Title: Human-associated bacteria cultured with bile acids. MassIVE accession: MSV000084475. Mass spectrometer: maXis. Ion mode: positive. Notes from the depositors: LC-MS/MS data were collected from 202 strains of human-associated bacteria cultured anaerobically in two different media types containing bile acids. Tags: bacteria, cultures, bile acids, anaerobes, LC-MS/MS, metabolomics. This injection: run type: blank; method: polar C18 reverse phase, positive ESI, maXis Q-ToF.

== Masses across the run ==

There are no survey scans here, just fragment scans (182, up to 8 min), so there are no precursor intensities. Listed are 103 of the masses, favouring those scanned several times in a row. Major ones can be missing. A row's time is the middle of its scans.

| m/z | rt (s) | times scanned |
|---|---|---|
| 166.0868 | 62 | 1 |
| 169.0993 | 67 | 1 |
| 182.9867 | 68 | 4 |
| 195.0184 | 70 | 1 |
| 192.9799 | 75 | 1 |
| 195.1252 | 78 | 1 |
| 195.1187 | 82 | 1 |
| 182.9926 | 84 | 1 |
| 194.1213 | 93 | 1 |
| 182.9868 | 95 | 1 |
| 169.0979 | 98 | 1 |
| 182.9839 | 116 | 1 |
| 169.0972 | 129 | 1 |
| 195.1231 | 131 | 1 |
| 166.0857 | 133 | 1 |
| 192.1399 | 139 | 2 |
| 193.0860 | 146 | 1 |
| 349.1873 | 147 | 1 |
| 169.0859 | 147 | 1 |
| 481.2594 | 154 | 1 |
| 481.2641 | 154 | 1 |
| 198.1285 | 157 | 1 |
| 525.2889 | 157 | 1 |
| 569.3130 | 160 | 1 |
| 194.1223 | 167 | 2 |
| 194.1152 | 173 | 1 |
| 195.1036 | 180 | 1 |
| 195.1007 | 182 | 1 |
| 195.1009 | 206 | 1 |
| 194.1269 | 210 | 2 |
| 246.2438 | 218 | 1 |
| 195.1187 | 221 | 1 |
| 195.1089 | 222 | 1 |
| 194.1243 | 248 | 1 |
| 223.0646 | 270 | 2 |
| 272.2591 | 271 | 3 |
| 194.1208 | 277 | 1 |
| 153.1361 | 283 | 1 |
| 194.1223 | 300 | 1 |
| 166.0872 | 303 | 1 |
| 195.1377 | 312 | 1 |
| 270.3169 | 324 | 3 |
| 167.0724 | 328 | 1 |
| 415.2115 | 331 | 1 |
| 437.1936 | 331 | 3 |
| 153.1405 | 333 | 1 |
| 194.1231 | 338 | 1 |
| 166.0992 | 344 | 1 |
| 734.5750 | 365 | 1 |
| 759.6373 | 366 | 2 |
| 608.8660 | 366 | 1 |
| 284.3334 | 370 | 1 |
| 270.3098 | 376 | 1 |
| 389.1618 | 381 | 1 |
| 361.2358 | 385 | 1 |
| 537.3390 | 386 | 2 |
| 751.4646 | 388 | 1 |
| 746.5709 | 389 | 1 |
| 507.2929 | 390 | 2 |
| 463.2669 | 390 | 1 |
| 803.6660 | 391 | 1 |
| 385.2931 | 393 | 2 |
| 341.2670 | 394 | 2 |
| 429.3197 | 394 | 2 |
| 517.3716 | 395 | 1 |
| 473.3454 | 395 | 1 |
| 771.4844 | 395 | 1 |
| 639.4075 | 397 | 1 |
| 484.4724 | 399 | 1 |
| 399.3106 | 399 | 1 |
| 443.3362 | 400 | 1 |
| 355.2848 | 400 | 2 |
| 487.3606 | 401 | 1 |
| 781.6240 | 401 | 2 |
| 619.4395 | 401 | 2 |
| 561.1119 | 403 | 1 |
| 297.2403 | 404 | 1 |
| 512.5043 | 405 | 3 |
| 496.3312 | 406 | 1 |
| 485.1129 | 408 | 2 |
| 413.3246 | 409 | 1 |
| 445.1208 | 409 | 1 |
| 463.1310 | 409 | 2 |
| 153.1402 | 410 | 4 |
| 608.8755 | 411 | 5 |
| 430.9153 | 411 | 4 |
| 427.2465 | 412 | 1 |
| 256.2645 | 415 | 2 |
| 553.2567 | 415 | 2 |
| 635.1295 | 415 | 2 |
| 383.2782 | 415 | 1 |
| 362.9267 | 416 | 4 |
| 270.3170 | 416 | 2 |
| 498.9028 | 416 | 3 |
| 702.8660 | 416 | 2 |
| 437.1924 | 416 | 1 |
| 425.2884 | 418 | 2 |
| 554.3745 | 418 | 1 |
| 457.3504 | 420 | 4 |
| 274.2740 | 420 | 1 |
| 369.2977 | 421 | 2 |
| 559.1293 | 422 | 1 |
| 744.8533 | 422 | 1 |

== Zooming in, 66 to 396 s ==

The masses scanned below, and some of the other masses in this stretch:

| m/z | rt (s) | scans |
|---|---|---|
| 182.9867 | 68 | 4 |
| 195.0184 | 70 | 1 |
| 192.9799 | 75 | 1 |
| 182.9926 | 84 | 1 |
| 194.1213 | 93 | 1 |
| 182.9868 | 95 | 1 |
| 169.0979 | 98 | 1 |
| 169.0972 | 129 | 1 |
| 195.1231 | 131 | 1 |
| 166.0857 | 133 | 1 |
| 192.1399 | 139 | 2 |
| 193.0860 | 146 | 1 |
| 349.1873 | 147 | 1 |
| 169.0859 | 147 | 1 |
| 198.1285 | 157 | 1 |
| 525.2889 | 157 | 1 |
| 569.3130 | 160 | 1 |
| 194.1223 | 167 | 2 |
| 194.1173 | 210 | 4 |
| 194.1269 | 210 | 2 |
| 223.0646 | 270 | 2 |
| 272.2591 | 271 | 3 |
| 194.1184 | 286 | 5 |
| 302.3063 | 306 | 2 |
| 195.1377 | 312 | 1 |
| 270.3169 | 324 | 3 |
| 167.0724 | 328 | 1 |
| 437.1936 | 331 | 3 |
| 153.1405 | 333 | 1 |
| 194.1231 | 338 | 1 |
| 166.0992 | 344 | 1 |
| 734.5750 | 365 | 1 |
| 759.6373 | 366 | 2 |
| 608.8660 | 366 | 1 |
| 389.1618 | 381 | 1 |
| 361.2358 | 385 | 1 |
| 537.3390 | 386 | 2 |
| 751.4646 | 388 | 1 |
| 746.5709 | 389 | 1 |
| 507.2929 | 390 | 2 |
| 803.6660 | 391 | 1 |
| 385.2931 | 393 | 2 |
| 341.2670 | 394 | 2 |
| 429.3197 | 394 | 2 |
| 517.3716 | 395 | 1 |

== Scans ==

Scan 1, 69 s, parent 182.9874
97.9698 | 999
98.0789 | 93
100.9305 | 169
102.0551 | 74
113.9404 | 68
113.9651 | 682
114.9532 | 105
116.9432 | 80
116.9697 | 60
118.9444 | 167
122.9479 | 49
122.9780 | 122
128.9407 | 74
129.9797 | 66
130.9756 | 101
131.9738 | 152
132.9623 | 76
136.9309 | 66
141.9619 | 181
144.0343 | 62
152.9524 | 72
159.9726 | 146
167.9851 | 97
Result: Reads as inorganic or metal-containing ion. Estimated probability 0.80.

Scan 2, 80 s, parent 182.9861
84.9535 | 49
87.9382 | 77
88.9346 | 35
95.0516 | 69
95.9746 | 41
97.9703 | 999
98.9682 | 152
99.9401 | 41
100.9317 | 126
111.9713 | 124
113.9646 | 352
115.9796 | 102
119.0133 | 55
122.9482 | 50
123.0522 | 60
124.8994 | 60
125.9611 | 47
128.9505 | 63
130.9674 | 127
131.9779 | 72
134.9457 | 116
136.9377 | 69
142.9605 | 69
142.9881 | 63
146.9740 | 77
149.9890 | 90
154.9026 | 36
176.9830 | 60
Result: Reads as inorganic or metal-containing ion. Estimated probability 0.65.

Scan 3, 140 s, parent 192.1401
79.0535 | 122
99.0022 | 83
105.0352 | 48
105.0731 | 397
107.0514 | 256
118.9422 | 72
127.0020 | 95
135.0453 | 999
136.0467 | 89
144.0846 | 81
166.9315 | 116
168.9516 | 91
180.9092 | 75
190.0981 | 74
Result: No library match. No formula scored well.

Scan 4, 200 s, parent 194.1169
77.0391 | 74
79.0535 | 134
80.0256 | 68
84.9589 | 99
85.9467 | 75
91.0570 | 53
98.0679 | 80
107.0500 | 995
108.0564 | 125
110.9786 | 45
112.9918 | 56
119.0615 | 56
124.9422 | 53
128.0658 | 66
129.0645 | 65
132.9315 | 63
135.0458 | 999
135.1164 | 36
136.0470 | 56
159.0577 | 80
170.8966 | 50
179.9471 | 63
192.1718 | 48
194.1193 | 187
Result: Composition C11H16NO2+; not identified further. A better scan would help confirm this. Estimated probability 0.97.
Annotated peaks: 77.0391 C6H5+; 79.0535 C6H7+; 107.0500 C7H7O+ loss of C4H9NO; 108.0564 C7H8O+•; 194.1193 C11H16NO2+ (precursor)

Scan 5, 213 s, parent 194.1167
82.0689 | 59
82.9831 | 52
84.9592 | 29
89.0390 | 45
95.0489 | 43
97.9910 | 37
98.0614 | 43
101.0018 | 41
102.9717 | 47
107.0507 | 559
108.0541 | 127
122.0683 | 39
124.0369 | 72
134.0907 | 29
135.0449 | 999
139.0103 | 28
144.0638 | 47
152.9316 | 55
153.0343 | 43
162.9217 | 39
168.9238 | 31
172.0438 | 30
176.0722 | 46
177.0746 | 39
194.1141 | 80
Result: Composition C11H16NO2+; not identified further. A better scan would help confirm this. Estimated probability 0.97.
Annotated peaks: 89.0390 C7H5+; 95.0489 C6H7O+ loss of C5H9NO; 135.0449 C8H7O2+ loss of C3H9N
Structure candidates, most likely first: 0.13 (4-carboxyphenyl)methyl-trimethylazanium, C[N+](C)(C)Cc1ccc(C(=O)O)cc1 as [M]+; 0.03 2-phenyl-2-(trimethylazaniumyl)acetate, C[N+](C)(C)C(C(=O)[O-])c1ccccc1 as [M+H]+; 0.03 C[N+](C)(C)CC(=O)c1ccc(O)cc1 as [M]+ (in silico); 0.81 other

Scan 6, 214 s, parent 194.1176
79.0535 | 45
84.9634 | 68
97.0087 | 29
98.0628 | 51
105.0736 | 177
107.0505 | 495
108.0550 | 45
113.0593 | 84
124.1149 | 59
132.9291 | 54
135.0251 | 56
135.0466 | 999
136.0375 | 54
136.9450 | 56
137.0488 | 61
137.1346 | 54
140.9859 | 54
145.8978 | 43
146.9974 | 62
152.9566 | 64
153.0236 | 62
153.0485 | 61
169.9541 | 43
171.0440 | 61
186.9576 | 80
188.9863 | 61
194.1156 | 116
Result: Composition C11H16NO2+; not identified further. Some main peaks are unassigned, so the spectrum may be mixed.

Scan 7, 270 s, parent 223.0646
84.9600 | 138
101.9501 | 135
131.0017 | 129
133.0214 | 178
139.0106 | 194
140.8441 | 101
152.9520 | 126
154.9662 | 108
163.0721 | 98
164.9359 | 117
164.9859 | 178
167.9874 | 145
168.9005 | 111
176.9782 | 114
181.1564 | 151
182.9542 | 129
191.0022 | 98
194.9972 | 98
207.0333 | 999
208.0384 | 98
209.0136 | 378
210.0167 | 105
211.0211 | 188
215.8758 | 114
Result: Tentative composition C9H19S3+. A better scan would help confirm this. Some main peaks are unassigned, so the spectrum may be mixed.

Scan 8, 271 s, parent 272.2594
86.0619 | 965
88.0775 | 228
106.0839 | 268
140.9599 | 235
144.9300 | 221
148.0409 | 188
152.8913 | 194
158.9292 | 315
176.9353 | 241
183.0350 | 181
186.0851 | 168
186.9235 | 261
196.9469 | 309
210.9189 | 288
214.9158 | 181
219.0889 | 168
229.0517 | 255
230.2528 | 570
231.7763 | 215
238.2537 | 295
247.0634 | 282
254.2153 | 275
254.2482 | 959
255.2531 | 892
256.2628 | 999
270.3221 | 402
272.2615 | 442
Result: Tentative composition C16H34NO2+. Some main peaks are unassigned, so the spectrum may be mixed.

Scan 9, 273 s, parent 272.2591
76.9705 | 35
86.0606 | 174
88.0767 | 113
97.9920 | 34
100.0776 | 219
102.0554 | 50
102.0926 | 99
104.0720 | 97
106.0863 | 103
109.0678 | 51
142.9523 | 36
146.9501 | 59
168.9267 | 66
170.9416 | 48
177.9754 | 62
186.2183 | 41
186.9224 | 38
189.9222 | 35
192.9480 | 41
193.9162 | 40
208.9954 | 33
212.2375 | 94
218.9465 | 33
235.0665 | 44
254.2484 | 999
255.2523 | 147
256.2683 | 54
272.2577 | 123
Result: Composition C16H34NO2+; not identified further. A better scan would help confirm this. Estimated probability 0.97.
Annotated peaks: 86.0606 C4H8NO+; 102.0554 C4H8NO2+; 106.0863 C4H12NO2+; 212.2375 C14H30N+ loss of C2H4O2; 254.2484 C16H32NO+ loss of H2O; 272.2577 C16H34NO2+ (precursor)

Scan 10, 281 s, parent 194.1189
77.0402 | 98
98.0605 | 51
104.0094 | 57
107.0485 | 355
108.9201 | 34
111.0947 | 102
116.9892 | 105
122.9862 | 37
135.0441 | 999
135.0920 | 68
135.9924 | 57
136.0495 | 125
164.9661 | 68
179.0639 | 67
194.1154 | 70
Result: Composition C11H16NO2+; not identified further. A better scan would help confirm this. Estimated probability 0.98.
Annotated peaks: 98.0605 C5H8NO+ loss of C6H8O; 107.0485 C7H7O+ loss of C4H9NO; 135.0441 C8H7O2+ loss of C3H9N; 194.1154 C11H16NO2+ (precursor)

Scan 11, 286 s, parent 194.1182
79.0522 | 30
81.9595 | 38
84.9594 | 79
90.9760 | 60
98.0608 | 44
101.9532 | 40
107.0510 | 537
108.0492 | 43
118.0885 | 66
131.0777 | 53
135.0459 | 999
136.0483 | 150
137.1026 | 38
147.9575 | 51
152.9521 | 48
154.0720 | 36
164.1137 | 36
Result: Composition C11H16NO2+; not identified further. A better scan would help confirm this. Some main peaks are unassigned, so the spectrum may be mixed.

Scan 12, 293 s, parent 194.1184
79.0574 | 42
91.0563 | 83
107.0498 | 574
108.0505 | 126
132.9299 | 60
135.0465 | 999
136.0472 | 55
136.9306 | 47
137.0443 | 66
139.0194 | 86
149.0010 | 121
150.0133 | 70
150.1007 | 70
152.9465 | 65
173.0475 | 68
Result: Composition C11H16NO2+; not identified further. A better scan would help confirm this. Some main peaks are unassigned, so the spectrum may be mixed.

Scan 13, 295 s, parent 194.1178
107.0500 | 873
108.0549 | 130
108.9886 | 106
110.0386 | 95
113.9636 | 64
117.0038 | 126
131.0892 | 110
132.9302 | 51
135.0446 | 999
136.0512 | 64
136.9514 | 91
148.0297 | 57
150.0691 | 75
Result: Composition C11H16NO2+; not identified further. A better scan would help confirm this. Estimated probability 0.98.
Annotated peaks: 107.0500 C7H7O+ loss of C4H9NO; 135.0446 C8H7O2+ loss of C3H9N

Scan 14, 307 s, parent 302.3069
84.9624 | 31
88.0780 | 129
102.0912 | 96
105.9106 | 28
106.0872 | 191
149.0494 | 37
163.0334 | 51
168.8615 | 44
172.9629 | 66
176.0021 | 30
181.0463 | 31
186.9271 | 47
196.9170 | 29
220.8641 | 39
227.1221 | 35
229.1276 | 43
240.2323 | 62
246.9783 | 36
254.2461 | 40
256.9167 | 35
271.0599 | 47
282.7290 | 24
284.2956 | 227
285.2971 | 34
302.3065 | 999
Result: Tentative composition C18H40NO2+.

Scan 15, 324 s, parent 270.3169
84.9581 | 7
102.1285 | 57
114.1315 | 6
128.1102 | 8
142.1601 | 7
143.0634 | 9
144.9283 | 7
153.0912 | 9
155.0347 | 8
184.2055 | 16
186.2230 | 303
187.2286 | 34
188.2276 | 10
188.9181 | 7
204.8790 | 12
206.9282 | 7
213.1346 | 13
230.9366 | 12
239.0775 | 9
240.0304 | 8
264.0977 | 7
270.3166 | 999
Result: Composition C18H40N+; not identified further. A better scan would help confirm this.

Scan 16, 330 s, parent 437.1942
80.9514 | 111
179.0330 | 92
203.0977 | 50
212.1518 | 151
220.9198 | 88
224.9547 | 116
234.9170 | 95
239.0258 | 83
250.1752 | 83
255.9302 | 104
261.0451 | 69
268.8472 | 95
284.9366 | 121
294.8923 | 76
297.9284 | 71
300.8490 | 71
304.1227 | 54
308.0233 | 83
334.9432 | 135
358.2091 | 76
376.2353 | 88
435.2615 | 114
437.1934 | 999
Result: Tentative composition C24H30NaO6+. A better scan would help confirm this.

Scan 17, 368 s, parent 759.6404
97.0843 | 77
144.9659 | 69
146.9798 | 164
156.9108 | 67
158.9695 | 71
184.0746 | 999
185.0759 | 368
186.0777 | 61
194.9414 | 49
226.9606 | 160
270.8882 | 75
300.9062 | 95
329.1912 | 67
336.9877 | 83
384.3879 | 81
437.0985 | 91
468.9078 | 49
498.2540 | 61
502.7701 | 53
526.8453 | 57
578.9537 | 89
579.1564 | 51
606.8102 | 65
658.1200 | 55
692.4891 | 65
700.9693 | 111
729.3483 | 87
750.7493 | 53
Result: Likely the lipid SM 38:1;O2 (C43H87N2O6P, [M+H]+). Estimated probability 0.74.
Annotated peaks: 184.0746 C12H10NO+

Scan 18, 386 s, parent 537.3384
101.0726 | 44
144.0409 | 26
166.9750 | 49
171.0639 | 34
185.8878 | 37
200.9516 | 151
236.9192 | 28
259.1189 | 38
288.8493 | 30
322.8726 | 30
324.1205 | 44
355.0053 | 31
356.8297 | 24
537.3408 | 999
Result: Tentative composition C28H50NaO8+. A better scan would help confirm this.

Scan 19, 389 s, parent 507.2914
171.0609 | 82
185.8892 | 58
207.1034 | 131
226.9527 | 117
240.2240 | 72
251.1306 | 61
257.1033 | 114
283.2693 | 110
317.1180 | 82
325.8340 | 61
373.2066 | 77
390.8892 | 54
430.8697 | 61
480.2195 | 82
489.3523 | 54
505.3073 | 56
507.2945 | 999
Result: Tentative composition C26H44NaO8+. A better scan would help confirm this.

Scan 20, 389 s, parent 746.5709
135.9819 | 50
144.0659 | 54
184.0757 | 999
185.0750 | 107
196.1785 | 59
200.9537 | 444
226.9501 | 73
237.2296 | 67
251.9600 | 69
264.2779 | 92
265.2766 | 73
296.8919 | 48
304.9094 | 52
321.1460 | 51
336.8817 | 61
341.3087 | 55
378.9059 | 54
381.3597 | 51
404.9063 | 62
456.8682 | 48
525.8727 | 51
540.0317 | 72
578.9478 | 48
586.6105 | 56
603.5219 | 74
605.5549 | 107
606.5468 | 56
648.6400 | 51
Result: Composition C41H81NO8P+; not identified further. Estimated probability 0.95. Class: Glycerophospholipids.
Annotated peaks: 144.0659 C6H10NO3+; 184.0757 C12H10NO+; 321.1460 C14H26O6P+; 606.5468 C38H72NO4+

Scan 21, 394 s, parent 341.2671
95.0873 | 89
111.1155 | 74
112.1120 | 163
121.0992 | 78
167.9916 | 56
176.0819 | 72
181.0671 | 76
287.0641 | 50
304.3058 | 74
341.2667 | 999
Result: Tentative composition C20H37O4+. A better scan would help confirm this.

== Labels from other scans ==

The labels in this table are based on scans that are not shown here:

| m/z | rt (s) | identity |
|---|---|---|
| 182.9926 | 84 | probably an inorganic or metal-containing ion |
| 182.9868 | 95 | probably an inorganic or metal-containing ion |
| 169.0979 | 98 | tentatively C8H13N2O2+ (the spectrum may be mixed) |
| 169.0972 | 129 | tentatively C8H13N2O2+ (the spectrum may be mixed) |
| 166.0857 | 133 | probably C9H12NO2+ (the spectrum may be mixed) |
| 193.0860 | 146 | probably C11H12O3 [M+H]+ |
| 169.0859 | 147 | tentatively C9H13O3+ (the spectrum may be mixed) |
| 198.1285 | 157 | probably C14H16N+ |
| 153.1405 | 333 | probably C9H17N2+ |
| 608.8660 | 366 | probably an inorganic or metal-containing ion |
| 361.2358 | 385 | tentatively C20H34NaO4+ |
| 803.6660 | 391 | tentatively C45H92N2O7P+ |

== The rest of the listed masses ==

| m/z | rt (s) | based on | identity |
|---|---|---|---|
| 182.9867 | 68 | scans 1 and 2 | probably an inorganic or metal-containing ion |
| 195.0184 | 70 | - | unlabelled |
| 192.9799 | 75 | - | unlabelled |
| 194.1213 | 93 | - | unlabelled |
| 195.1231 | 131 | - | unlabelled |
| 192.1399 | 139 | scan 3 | unlabelled |
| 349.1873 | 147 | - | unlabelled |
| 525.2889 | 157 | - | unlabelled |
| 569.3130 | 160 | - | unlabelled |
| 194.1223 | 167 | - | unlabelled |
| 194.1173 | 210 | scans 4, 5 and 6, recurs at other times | probably C11H16NO2+ (perhaps background, or a peak's tail) |
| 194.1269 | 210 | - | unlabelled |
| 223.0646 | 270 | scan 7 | tentatively C9H19S3+ (the spectrum may be mixed) |
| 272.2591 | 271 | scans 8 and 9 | tentatively C16H34NO2+ (the spectrum may be mixed) |
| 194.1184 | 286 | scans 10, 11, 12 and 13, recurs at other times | probably C11H16NO2+ (perhaps background, or a peak's tail) |
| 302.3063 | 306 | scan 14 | tentatively C18H40NO2+ |
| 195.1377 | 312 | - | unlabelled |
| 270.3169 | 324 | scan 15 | probably C18H40N+ |
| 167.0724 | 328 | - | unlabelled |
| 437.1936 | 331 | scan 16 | tentatively C24H30NaO6+ |
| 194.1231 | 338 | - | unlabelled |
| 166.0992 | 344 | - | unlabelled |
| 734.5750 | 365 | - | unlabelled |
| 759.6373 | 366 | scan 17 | likely SM 38:1;O2, C43H87N2O6P [M+H]+ |
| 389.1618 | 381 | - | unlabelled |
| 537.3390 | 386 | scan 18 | tentatively C28H50NaO8+ |
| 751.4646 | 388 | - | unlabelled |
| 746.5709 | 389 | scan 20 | C41H81NO8P+ |
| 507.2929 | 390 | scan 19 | tentatively C26H44NaO8+ |
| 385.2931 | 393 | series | probably an ethoxylated polymer, one of a series 44.026 Da apart in neutral mass |
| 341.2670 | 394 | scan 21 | tentatively C20H37O4+, in a PEG-type series, so probably a contaminant |
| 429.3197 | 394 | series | probably an ethoxylated polymer, one of a series 44.026 Da apart in neutral mass |
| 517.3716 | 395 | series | probably an ethoxylated polymer, one of a series 44.026 Da apart in neutral mass |